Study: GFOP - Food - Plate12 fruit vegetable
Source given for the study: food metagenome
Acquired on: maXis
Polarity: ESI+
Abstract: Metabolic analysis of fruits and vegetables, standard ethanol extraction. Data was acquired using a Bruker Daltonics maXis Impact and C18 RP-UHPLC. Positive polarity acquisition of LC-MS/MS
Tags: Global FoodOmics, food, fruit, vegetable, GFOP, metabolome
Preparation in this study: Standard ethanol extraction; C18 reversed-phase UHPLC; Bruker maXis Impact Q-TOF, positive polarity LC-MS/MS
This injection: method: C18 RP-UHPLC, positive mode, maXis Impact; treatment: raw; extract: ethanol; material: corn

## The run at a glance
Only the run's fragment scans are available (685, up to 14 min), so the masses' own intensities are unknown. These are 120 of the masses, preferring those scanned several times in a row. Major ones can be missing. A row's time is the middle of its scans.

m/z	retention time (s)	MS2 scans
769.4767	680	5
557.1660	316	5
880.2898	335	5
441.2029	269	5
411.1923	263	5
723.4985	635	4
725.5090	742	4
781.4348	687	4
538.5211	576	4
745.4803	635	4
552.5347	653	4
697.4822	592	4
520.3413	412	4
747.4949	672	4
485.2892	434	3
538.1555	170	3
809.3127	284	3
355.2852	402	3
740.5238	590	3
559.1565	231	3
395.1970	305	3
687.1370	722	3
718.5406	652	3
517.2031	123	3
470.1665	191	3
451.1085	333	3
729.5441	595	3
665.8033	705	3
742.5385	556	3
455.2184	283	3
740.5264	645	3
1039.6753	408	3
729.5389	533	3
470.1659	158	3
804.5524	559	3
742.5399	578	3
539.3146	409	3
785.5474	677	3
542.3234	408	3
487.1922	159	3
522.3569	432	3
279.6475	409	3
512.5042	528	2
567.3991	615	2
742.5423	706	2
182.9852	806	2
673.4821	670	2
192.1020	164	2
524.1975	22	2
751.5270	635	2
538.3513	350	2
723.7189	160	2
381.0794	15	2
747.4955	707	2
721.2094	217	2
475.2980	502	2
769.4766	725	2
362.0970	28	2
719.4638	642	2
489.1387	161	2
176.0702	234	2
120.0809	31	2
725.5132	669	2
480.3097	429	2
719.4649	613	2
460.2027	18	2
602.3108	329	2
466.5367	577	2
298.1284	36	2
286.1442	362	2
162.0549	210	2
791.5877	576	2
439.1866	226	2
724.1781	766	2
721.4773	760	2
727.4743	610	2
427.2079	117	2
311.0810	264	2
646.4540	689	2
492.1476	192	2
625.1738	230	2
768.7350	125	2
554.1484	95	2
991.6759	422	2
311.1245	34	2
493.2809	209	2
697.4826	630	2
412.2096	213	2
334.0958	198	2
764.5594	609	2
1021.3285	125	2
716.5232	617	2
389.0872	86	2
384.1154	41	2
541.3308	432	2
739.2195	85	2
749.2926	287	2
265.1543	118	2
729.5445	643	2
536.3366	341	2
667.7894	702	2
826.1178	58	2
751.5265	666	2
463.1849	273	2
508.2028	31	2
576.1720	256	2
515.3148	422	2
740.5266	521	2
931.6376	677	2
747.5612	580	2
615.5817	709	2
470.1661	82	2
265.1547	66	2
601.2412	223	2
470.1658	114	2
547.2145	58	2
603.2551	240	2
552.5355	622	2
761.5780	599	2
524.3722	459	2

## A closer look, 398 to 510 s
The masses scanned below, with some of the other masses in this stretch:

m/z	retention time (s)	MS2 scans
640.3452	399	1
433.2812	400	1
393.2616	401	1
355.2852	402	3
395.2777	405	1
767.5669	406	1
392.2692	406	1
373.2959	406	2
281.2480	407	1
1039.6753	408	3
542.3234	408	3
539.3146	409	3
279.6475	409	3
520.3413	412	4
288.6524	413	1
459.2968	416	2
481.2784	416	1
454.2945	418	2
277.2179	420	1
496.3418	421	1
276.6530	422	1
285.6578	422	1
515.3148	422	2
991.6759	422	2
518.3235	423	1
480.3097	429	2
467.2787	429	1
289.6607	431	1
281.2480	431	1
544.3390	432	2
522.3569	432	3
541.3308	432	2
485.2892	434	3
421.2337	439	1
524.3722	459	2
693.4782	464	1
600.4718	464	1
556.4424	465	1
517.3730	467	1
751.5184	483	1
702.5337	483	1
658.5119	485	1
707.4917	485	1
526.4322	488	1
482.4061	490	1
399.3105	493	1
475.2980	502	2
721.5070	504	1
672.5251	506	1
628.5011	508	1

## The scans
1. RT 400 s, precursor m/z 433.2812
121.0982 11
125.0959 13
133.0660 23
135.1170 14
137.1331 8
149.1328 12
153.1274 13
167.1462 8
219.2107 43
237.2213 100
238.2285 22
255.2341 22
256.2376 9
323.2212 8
Best ion formula, uncertain: C22H41O8+.
Peak assignments:
- 323.2212 C19H31O4+
- 237.2213 C16H29O+ (C6H12O7 lost)
- 219.2107 C16H27+
- 153.1274 C10H17O+
- 149.1328 C11H17+
- 137.1331 C10H17+
- 135.1170 C10H15+
- 133.0660 C9H9O+
- 125.0959 C8H13O+

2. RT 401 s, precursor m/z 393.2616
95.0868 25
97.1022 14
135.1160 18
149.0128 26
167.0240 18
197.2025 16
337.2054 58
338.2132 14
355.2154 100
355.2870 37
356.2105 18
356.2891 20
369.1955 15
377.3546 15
Fragments with one fitting formula: 97.1022 C7H13+, 95.0868 C7H11+. No confident formula. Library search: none.

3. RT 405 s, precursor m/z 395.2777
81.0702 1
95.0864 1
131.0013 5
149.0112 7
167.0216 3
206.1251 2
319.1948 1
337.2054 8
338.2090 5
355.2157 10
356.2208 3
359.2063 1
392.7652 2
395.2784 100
Ion formula C21H40NaO5+; adduct and structure open. Another ion of the same compound would help confirm this.

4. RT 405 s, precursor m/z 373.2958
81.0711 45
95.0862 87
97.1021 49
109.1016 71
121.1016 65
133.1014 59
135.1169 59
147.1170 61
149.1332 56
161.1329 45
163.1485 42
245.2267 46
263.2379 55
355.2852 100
Tentatively the lipid MG 18:1;O (C21H40O5, [M+H]+).
Peak assignments:
- 355.2852 C21H39O4+ (H2O lost)
- 263.2379 C18H31O+
- 245.2267 C18H29+
- 163.1485 C12H19+
- 161.1329 C12H17+
- 149.1332 C11H17+
- 147.1170 C11H15+
- 135.1169 C10H15+
- 133.1014 C10H13+
- 121.1016 C9H13+
- 109.1016 C8H13+
- 97.1021 C7H13+
- 95.0862 C7H11+
- 81.0711 C6H9+

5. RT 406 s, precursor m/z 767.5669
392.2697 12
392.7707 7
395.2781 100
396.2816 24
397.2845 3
Appears at about the same time as scan 4, and the two masses fit one molecule, C21H40O5, as [M+H]+ there and [2M+Na]+ here. Tentatively the lipid MG 18:1;O (C21H40O5, [2M+Na]+). Another ion of the same compound would help confirm this.

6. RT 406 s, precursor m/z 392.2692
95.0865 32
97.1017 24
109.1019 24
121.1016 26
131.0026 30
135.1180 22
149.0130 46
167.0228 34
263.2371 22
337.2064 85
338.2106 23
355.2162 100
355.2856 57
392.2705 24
Fragments with one fitting formula: 135.1180 C10H15+, 121.1016 C9H13+, 109.1019 C8H13+, 97.1017 C7H13+, 95.0865 C7H11+. No confident formula. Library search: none.

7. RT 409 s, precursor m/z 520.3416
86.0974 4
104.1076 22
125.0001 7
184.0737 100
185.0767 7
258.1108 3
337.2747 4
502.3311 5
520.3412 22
LPC 18:2, C26H50NO7P, [M+H]+; lysophosphatidylcholine by its class-specific fragments.
Peak assignments:
- 520.3412 C26H51NO7P+ (precursor)
- 502.3311 C26H49NO6P+ (H2O lost)
- 184.0737 C5H15NO4P+
- 125.0001 C2H6O4P+
- 104.1076 C5H14NO+

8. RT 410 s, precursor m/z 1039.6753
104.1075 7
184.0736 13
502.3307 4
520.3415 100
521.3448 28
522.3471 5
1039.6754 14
Comes out with scan 7, and together they fit one molecule, C26H50NO7P, as [M+H]+ there and [2M+H]+ here. The ion is then C52H101N2O14P2+.

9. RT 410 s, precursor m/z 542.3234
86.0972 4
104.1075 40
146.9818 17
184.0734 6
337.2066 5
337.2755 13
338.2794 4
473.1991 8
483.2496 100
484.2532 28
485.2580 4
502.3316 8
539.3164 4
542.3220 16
Elutes with scan 7, and together they fit one molecule, C26H50NO7P, as [M+H]+ there and [M+Na]+ here. That would make the ion C26H50NNaO7P+.
Peak assignments:
- 542.3220 C26H50NNaO7P+ (precursor)
- 502.3316 C26H49NO6P+ (HNaO lost)
- 483.2496 C23H41NaO7P+ (C3H9N lost)
- 337.2755 C21H37O3+
- 146.9818 C2H5NaO4P+
- 104.1075 C5H14NO+
- 86.0972 C5H12N+

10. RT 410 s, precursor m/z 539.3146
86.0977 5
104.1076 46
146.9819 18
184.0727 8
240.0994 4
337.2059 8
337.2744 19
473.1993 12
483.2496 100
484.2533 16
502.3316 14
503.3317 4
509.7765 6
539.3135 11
Neutral losses: C4H8 to 483.2496. Fragments with one fitting formula: 104.1076 C5H14NO+, 86.0977 C5H12N+. No confident formula. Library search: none.

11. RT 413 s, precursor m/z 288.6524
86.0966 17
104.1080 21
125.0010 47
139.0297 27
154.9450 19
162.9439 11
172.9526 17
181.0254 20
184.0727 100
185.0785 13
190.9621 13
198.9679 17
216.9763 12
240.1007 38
Fragments with one fitting formula: 86.0966 C5H12N+. No confident formula. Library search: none.

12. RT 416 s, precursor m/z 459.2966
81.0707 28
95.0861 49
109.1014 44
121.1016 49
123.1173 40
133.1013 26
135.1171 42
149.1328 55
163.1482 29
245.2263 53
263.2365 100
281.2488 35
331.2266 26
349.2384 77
Likely formula C24H42O8 ([M+H]+, ion C24H43O8+).
Peak assignments:
- 349.2384 C21H33O4+
- 331.2266 C21H31O3+
- 281.2488 C18H33O2+ (C6H10O6 lost)
- 263.2365 C18H31O+ (C6H12O7 lost)
- 245.2263 C18H29+
- 163.1482 C12H19+
- 149.1328 C11H17+
- 135.1171 C10H15+
- 133.1013 C10H13+
- 123.1173 C9H15+
- 121.1016 C9H13+
- 109.1014 C8H13+
- 95.0861 C7H11+
- 81.0707 C6H9+

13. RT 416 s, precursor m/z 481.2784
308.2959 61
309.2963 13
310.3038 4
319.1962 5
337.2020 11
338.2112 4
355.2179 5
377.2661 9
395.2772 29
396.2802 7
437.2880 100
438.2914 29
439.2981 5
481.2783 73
Elutes with scan 12, and together they fit one molecule, C24H42O8, as [M+H]+ there and [M+Na]+ here. So this ion is probably C24H42NaO8+.
Peak assignments:
- 481.2783 C24H42NaO8+ (precursor)
- 437.2880 C23H42NaO6+ (CO2 lost)
- 395.2772 C21H40NaO5+ (C3H2O3 lost)
- 377.2661 C21H38NaO4+ (C3H4O4 lost)
- 337.2020 C19H29O5+

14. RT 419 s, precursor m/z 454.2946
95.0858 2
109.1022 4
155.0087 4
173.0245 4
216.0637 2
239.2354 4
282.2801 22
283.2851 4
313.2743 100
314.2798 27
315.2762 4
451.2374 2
LPE 16:0, C21H44NO7P, [M+H]+; lysophosphatidylethanolamine by its class-specific fragments.
Peak assignments:
- 313.2743 C19H37O3+ (C2H8NO4P lost)
- 282.2801 C18H36NO+ (C3H9O6P lost)
- 109.1022 C8H13+

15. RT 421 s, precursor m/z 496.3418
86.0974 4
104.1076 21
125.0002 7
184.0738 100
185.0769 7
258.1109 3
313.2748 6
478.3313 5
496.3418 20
Fragments are those of a lysophosphatidylcholine. Mass fits LPC 16:0, C24H50NO7P, as [M+H]+.
Peak assignments:
- 496.3418 C24H51NO7P+ (precursor)
- 478.3313 C24H49NO6P+ (H2O lost)
- 313.2748 C19H37O3+ (C5H14NO4P lost)
- 184.0738 C5H15NO4P+
- 125.0002 C2H6O4P+
- 104.1076 C5H14NO+

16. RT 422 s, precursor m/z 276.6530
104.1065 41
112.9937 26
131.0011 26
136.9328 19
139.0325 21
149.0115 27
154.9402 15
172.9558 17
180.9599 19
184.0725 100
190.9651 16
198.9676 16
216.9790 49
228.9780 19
No confident formula. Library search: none.

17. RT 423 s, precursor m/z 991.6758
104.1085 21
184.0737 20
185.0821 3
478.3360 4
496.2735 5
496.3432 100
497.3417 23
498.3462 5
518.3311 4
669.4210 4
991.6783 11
Comes out with scan 15, and the two masses fit one molecule, C24H50NO7P, as [M+H]+ there and [2M+H]+ here. The ion is then C48H101N2O14P2+.
Peak assignments:
- 991.6783 C48H101N2O14P2+ (precursor)
- 184.0737 C5H15NO4P+

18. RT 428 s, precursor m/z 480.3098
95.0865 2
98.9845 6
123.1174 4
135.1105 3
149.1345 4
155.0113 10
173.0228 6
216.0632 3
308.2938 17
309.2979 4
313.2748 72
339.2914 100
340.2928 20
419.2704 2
lysophosphatidylethanolamine; LPE 18:1; C23H46NO7P; [M+H]+. The chain is known only by its carbons and double bonds.
Peak assignments:
- 339.2914 C21H39O3+ (C2H8NO4P lost)
- 313.2748 C19H37O3+ (C4H10NO4P lost)
- 308.2938 C20H38NO+ (C3H9O6P lost)
- 155.0113 C3H8O5P+
- 98.9845 H4O4P+

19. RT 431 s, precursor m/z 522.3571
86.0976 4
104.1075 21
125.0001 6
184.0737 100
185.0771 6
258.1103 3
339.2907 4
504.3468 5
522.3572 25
Level 3: LPC 18:1 | C26H52NO7P | [M+H]+.
Peak assignments:
- 522.3572 C26H53NO7P+ (precursor)
- 504.3468 C26H51NO6P+ (H2O lost)
- 339.2907 C21H39O3+ (C5H14NO4P lost)
- 184.0737 C5H15NO4P+
- 125.0001 C2H6O4P+
- 104.1075 C5H14NO+

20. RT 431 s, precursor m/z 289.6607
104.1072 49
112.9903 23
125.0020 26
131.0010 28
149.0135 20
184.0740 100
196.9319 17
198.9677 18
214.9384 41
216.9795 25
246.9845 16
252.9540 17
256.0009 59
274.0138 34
No confident formula. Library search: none.

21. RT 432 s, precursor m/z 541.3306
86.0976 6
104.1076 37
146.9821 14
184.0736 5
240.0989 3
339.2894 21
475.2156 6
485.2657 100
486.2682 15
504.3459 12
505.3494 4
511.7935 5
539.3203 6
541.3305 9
Neutral losses: C4H8 to 485.2657. Fragments with one fitting formula: 104.1076 C5H14NO+, 86.0976 C5H12N+. No confident formula. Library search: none.

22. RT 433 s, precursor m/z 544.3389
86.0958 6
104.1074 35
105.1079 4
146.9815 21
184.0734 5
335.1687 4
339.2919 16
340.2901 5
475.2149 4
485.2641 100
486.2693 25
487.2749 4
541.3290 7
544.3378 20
Comes out with scan 19, and together they fit one molecule, C26H52NO7P, as [M+H]+ there and [M+Na]+ here. Level 3: C26H52NO7P | [M+Na]+ | LPC 18:1 or isomer.
Peak assignments:
- 544.3378 C26H52NNaO7P+ (precursor)
- 485.2641 C23H43NaO7P+ (C3H9N lost)
- 146.9815 C2H5NaO4P+
- 104.1074 C5H14NO+
- 86.0958 C5H12N+

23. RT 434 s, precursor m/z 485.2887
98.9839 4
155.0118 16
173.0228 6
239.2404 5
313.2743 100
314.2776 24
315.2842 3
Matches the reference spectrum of LPG 16:0: C22H45O9P, ion [M+H]+.
Peak assignments:
- 313.2743 C19H37O3+ (C3H9O6P lost)

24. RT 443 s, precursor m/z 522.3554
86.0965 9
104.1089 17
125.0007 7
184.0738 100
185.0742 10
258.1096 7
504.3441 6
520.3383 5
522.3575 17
C26H52NO7P, seen as [M+H]+: LPC 18:1.
Peak assignments:
- 522.3575 C26H53NO7P+ (precursor)
- 504.3441 C26H51NO6P+ (H2O lost)
- 258.1096 C8H21NO6P+
- 184.0738 C5H15NO4P+
- 125.0007 C2H6O4P+
- 86.0965 C5H12N+

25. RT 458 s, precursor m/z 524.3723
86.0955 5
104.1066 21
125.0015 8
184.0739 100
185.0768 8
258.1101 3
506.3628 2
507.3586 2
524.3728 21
Fragments are those of a lysophosphatidylcholine. Mass fits LPC 18:0, C26H54NO7P, as [M+H]+.
Peak assignments:
- 524.3728 C26H55NO7P+ (precursor)
- 184.0739 C5H15NO4P+
- 104.1066 C5H14NO+
- 86.0955 C5H12N+

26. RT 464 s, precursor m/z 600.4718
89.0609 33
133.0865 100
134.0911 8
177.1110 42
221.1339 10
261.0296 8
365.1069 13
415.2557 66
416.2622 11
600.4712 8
Likely Polidocanol, CCCCCCCCCCCCOCCOCCOCCOCCOCCOCCOCCOCCOCCO or a close isomer (C30H62O10, [M+NH4]+).
Peak assignments:
- 600.4712 C30H66NO10+ (precursor)
- 415.2557 C18H39O10+ (C12H27N lost)
- 221.1339 C17H17+
- 133.0865 C6H13O3+
- 89.0609 C4H9O2+

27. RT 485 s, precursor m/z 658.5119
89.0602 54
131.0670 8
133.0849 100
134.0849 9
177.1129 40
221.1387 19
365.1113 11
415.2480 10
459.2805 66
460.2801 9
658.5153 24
Likely formula C33H68O11 ([M+NH4]+, ion C33H72NO11+). Class: Organooxygen compounds.
Candidates for C33H68O11 [M+NH4]+, with the chance of each:
- CCCCCCCCCCCC(C)OCCOCCOCCOCCOCCOCCOCCOCCOCCOCCO (0.13)
- C13-Alcohol-10-ethoxylate, CCCCCCCCCCCCCOCCOCCOCCOCCOCCOCCOCCOCCOCCOCCO (0.11)
- something else (0.76)
Peak assignments:
- 658.5153 C33H72NO11+ (precursor)
- 459.2805 C20H43O11+ (C13H29N lost)
- 221.1387 C10H21O5+
- 177.1129 C8H17O4+
- 89.0602 C4H9O2+

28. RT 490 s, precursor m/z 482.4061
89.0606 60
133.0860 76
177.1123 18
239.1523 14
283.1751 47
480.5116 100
Likely formula C25H52O7 ([M+NH4]+, ion C25H56NO7+).
Candidates for C25H52O7 [M+NH4]+, with the chance of each:
- CCCCCCCCCCCCCOCCOCCOCCOCCOCCOCCO (0.23)
- CCCCCCCCCCCC(C)OCCOCCOCCOCCOCCOCCO (in silico) (0.10)
- something else (0.67)
Peak assignments:
- 283.1751 C12H27O7+ (C13H29N lost)

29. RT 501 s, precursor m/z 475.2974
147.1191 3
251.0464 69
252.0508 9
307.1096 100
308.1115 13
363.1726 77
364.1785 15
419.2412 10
Likely formula C28H43O4P ([M+H]+, ion C28H44O4P+). Class: Organic phosphoric acids and derivatives.
Peak assignments:
- 363.1726 C20H28O4P+ (C8H16 lost)
- 307.1096 C16H20O4P+ (C12H24 lost)
- 251.0464 C12H12O4P+

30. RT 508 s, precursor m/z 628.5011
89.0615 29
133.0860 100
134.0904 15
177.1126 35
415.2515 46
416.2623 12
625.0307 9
Likely formula C32H66O10 ([M+NH4]+, ion C32H70NO10+).
Candidates for C32H66O10 [M+NH4]+, with the chance of each:
- CCCCCCCCCCCCCCOCCOCCOCCOCCOCCOCCOCCOCCOCCO (0.29)
- CCCCCCCCCCCCC(C)OCCOCCOCCOCCOCCOCCOCCOCCOCCO (in silico) (0.04)
- something else (0.67)
Peak assignments:
- 415.2515 C18H39O10+
- 177.1126 C8H17O4+
- 133.0860 C6H13O3+

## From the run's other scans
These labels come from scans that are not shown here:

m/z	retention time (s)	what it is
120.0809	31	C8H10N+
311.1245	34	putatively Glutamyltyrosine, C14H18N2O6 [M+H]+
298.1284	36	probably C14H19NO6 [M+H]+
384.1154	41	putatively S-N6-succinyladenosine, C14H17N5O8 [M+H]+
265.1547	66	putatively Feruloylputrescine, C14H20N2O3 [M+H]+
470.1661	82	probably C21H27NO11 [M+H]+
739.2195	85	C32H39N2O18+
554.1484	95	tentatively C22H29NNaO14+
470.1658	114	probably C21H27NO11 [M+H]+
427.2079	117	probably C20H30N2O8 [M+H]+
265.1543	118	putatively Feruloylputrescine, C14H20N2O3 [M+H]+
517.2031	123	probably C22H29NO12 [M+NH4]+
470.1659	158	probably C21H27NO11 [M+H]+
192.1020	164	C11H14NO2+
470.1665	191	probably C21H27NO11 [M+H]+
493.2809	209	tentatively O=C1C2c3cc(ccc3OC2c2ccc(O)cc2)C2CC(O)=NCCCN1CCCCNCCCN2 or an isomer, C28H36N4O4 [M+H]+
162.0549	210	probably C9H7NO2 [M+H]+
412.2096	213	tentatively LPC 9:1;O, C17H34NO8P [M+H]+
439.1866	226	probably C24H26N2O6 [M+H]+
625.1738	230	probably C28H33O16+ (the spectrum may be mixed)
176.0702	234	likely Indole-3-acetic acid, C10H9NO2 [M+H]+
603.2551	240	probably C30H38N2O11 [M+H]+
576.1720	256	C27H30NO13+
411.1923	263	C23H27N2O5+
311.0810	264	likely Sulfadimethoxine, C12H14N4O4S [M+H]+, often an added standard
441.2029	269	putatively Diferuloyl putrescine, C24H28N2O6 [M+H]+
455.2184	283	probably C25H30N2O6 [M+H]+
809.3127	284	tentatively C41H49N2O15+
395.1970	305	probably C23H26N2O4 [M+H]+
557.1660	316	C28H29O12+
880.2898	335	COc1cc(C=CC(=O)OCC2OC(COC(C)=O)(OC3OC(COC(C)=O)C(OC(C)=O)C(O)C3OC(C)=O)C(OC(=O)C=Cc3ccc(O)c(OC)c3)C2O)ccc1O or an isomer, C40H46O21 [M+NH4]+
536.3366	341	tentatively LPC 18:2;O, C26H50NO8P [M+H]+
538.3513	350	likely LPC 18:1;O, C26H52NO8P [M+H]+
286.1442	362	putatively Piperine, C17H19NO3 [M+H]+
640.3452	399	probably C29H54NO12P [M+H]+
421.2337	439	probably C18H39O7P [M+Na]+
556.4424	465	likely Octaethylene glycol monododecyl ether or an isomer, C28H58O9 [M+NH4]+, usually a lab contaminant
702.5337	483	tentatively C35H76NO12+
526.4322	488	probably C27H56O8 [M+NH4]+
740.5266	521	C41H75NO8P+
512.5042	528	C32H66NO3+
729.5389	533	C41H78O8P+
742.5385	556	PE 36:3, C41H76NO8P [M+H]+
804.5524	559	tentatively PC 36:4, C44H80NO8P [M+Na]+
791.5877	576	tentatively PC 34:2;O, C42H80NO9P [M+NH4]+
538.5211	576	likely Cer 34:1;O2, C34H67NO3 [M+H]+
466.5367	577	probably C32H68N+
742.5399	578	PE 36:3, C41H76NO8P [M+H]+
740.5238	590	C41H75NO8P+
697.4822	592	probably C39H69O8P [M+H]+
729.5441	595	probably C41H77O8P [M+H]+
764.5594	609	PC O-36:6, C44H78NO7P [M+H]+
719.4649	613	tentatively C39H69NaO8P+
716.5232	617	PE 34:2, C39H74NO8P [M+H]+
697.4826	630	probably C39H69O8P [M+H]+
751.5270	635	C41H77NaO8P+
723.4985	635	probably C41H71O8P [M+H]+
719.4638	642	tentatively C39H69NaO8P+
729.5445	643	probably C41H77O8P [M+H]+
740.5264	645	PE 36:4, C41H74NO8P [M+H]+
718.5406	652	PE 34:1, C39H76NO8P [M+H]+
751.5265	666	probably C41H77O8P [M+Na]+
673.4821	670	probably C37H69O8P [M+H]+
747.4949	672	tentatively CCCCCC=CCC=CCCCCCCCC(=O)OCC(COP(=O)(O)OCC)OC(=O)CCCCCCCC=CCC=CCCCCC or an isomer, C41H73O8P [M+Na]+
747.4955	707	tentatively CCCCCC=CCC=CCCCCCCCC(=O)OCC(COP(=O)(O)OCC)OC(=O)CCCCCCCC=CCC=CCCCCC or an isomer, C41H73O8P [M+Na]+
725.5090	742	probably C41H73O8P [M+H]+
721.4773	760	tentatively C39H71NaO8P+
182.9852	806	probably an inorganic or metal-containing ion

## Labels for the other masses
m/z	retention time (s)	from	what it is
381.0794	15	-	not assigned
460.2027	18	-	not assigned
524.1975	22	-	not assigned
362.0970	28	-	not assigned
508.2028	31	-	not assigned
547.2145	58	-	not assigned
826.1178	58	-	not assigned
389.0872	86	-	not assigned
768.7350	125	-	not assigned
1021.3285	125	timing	probably [2M+Na]+ of the molecule that gives 517.2031 (C22H29NO12)
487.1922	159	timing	probably [M+NH4]+ of the molecule that gives 470.1659 (C21H27NO11)
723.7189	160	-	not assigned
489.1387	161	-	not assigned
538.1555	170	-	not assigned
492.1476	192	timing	probably [M+Na]+ of the molecule that gives 470.1665 (C21H27NO11)
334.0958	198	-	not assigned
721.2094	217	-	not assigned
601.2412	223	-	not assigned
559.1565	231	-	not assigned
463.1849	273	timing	probably [M+Na]+ of the molecule that gives 441.2029 (putatively Diferuloyl putrescine)
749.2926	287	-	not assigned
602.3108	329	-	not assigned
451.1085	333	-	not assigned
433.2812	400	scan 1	tentatively C22H41O8+
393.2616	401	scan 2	not assigned
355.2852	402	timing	probably [M+H-H2O]+ of the molecule that gives 373.2959 (tentatively MG 18:1;O)
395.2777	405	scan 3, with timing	probably [M+Na]+ of the molecule that gives 373.2959 (tentatively MG 18:1;O)
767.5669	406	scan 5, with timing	probably [2M+Na]+ of the molecule that gives 373.2959 (tentatively MG 18:1;O)
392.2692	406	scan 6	not assigned
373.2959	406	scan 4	tentatively MG 18:1;O, C21H40O5 [M+H]+
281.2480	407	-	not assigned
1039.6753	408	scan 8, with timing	probably [2M+H]+ of the molecule that gives 520.3413 (LPC 18:2)
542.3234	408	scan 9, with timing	probably [M+Na]+ of the molecule that gives 520.3413 (LPC 18:2)
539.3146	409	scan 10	not assigned
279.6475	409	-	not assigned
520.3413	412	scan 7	LPC 18:2, C26H50NO7P [M+H]+
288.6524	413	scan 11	not assigned
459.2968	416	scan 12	probably C24H42O8 [M+H]+
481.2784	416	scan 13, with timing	probably [M+Na]+ of the molecule that gives 459.2968 (C24H42O8)
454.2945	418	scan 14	LPE 16:0, C21H44NO7P [M+H]+
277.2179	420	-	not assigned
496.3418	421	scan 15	LPC 16:0, C24H50NO7P [M+H]+
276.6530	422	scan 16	not assigned
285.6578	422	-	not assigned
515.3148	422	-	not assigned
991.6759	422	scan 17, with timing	probably [2M+H]+ of the molecule that gives 496.3418 (LPC 16:0)
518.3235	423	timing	probably [M+Na]+ of the molecule that gives 496.3418 (LPC 16:0)
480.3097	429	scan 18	LPE 18:1, C23H46NO7P [M+H]+
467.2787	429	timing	probably [M+H-H2O]+ of the molecule that gives 485.2892 (putatively LPG 16:0)
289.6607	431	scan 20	not assigned
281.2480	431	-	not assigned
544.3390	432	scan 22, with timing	probably [M+Na]+ of the molecule that gives 522.3569 (LPC 18:1)
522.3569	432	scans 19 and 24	LPC 18:1, C26H52NO7P [M+H]+
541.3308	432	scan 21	not assigned
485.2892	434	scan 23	putatively LPG 16:0, C22H45O9P [M+H]+
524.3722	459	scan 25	LPC 18:0, C26H54NO7P [M+H]+
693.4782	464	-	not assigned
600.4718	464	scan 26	likely Polidocanol or an isomer, C30H62O10 [M+NH4]+, usually a lab contaminant
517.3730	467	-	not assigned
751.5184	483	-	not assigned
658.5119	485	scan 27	probably C33H68O11 [M+NH4]+
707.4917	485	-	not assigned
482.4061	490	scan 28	probably C25H52O7 [M+NH4]+
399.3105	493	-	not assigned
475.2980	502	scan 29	probably C28H43O4P [M+H]+
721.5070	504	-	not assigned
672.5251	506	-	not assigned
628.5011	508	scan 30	probably C32H66O10 [M+NH4]+
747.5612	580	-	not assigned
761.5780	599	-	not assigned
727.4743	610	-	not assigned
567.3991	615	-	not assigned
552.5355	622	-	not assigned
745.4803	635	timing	probably [M+Na]+ of the molecule that gives 723.4985 (C41H71O8P)
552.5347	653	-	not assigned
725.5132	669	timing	probably [M+H]+ of the molecule that gives 747.4949 (C41H73O8P)
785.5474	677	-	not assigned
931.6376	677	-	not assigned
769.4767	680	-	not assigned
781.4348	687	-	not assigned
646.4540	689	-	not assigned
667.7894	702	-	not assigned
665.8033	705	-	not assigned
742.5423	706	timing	probably [M+NH4]+ of the molecule that gives 747.4955 (C41H73O8P)
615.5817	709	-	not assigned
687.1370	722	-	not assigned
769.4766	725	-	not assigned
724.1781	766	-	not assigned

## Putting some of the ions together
- At 123 s, 2 masses probably come from one molecule, C22H29NO12: 517.2031 [M+NH4]+ and 1021.3285 [2M+Na]+.
- At 158 s, 2 masses probably come from one molecule, C21H27NO11: 470.1659 [M+H]+ and 487.1922 [M+NH4]+.
- At 191 s, 2 masses probably come from one molecule, C21H27NO11: 470.1665 [M+H]+ and 492.1476 [M+Na]+.
- At 269 s, 2 masses probably come from one molecule, putatively Diferuloyl putrescine (C24H28N2O6): 441.2029 [M+H]+ and 463.1849 [M+Na]+.
- At 406 s, 4 masses probably come from one molecule, tentatively MG 18:1;O (C21H40O5): 373.2959 [M+H]+, 395.2777 [M+Na]+, 355.2852 [M+H-H2O]+ and 767.5669 [2M+Na]+.
- At 412 s, 3 masses probably come from one molecule, LPC 18:2 (C26H50NO7P): 520.3413 [M+H]+, 542.3234 [M+Na]+ and 1039.6753 [2M+H]+.
- At 416 s, 2 masses probably come from one molecule, C24H42O8: 459.2968 [M+H]+ and 481.2784 [M+Na]+.
- At 421 s, 3 masses probably come from one molecule, LPC 16:0 (C24H50NO7P): 496.3418 [M+H]+, 518.3235 [M+Na]+ and 991.6759 [2M+H]+.
- At 432 s, 2 masses probably come from one molecule, LPC 18:1 (C26H52NO7P): 522.3569 [M+H]+ and 544.3390 [M+Na]+.
- At 434 s, 2 masses probably come from one molecule, putatively LPG 16:0 (C22H45O9P): 485.2892 [M+H]+ and 467.2787 [M+H-H2O]+.
- At 635 s, 2 masses probably come from one molecule, C41H71O8P: 723.4985 [M+H]+ and 745.4803 [M+Na]+.
- At 672 s, 2 masses probably come from one molecule, tentatively CCCCCC=CCC=CCCCCCCCC(=O)OCC(COP(=O)(O)OCC)OC(=O)CCCCCCCC=CCC=CCCCCC or an isomer (C41H73O8P): 747.4949 [M+Na]+ and 725.5132 [M+H]+.
- At 707 s, 2 masses probably come from one molecule, tentatively CCCCCC=CCC=CCCCCCCCC(=O)OCC(COP(=O)(O)OCC)OC(=O)CCCCCCCC=CCC=CCCCCC or an isomer (C41H73O8P): 747.4955 [M+Na]+ and 742.5423 [M+NH4]+.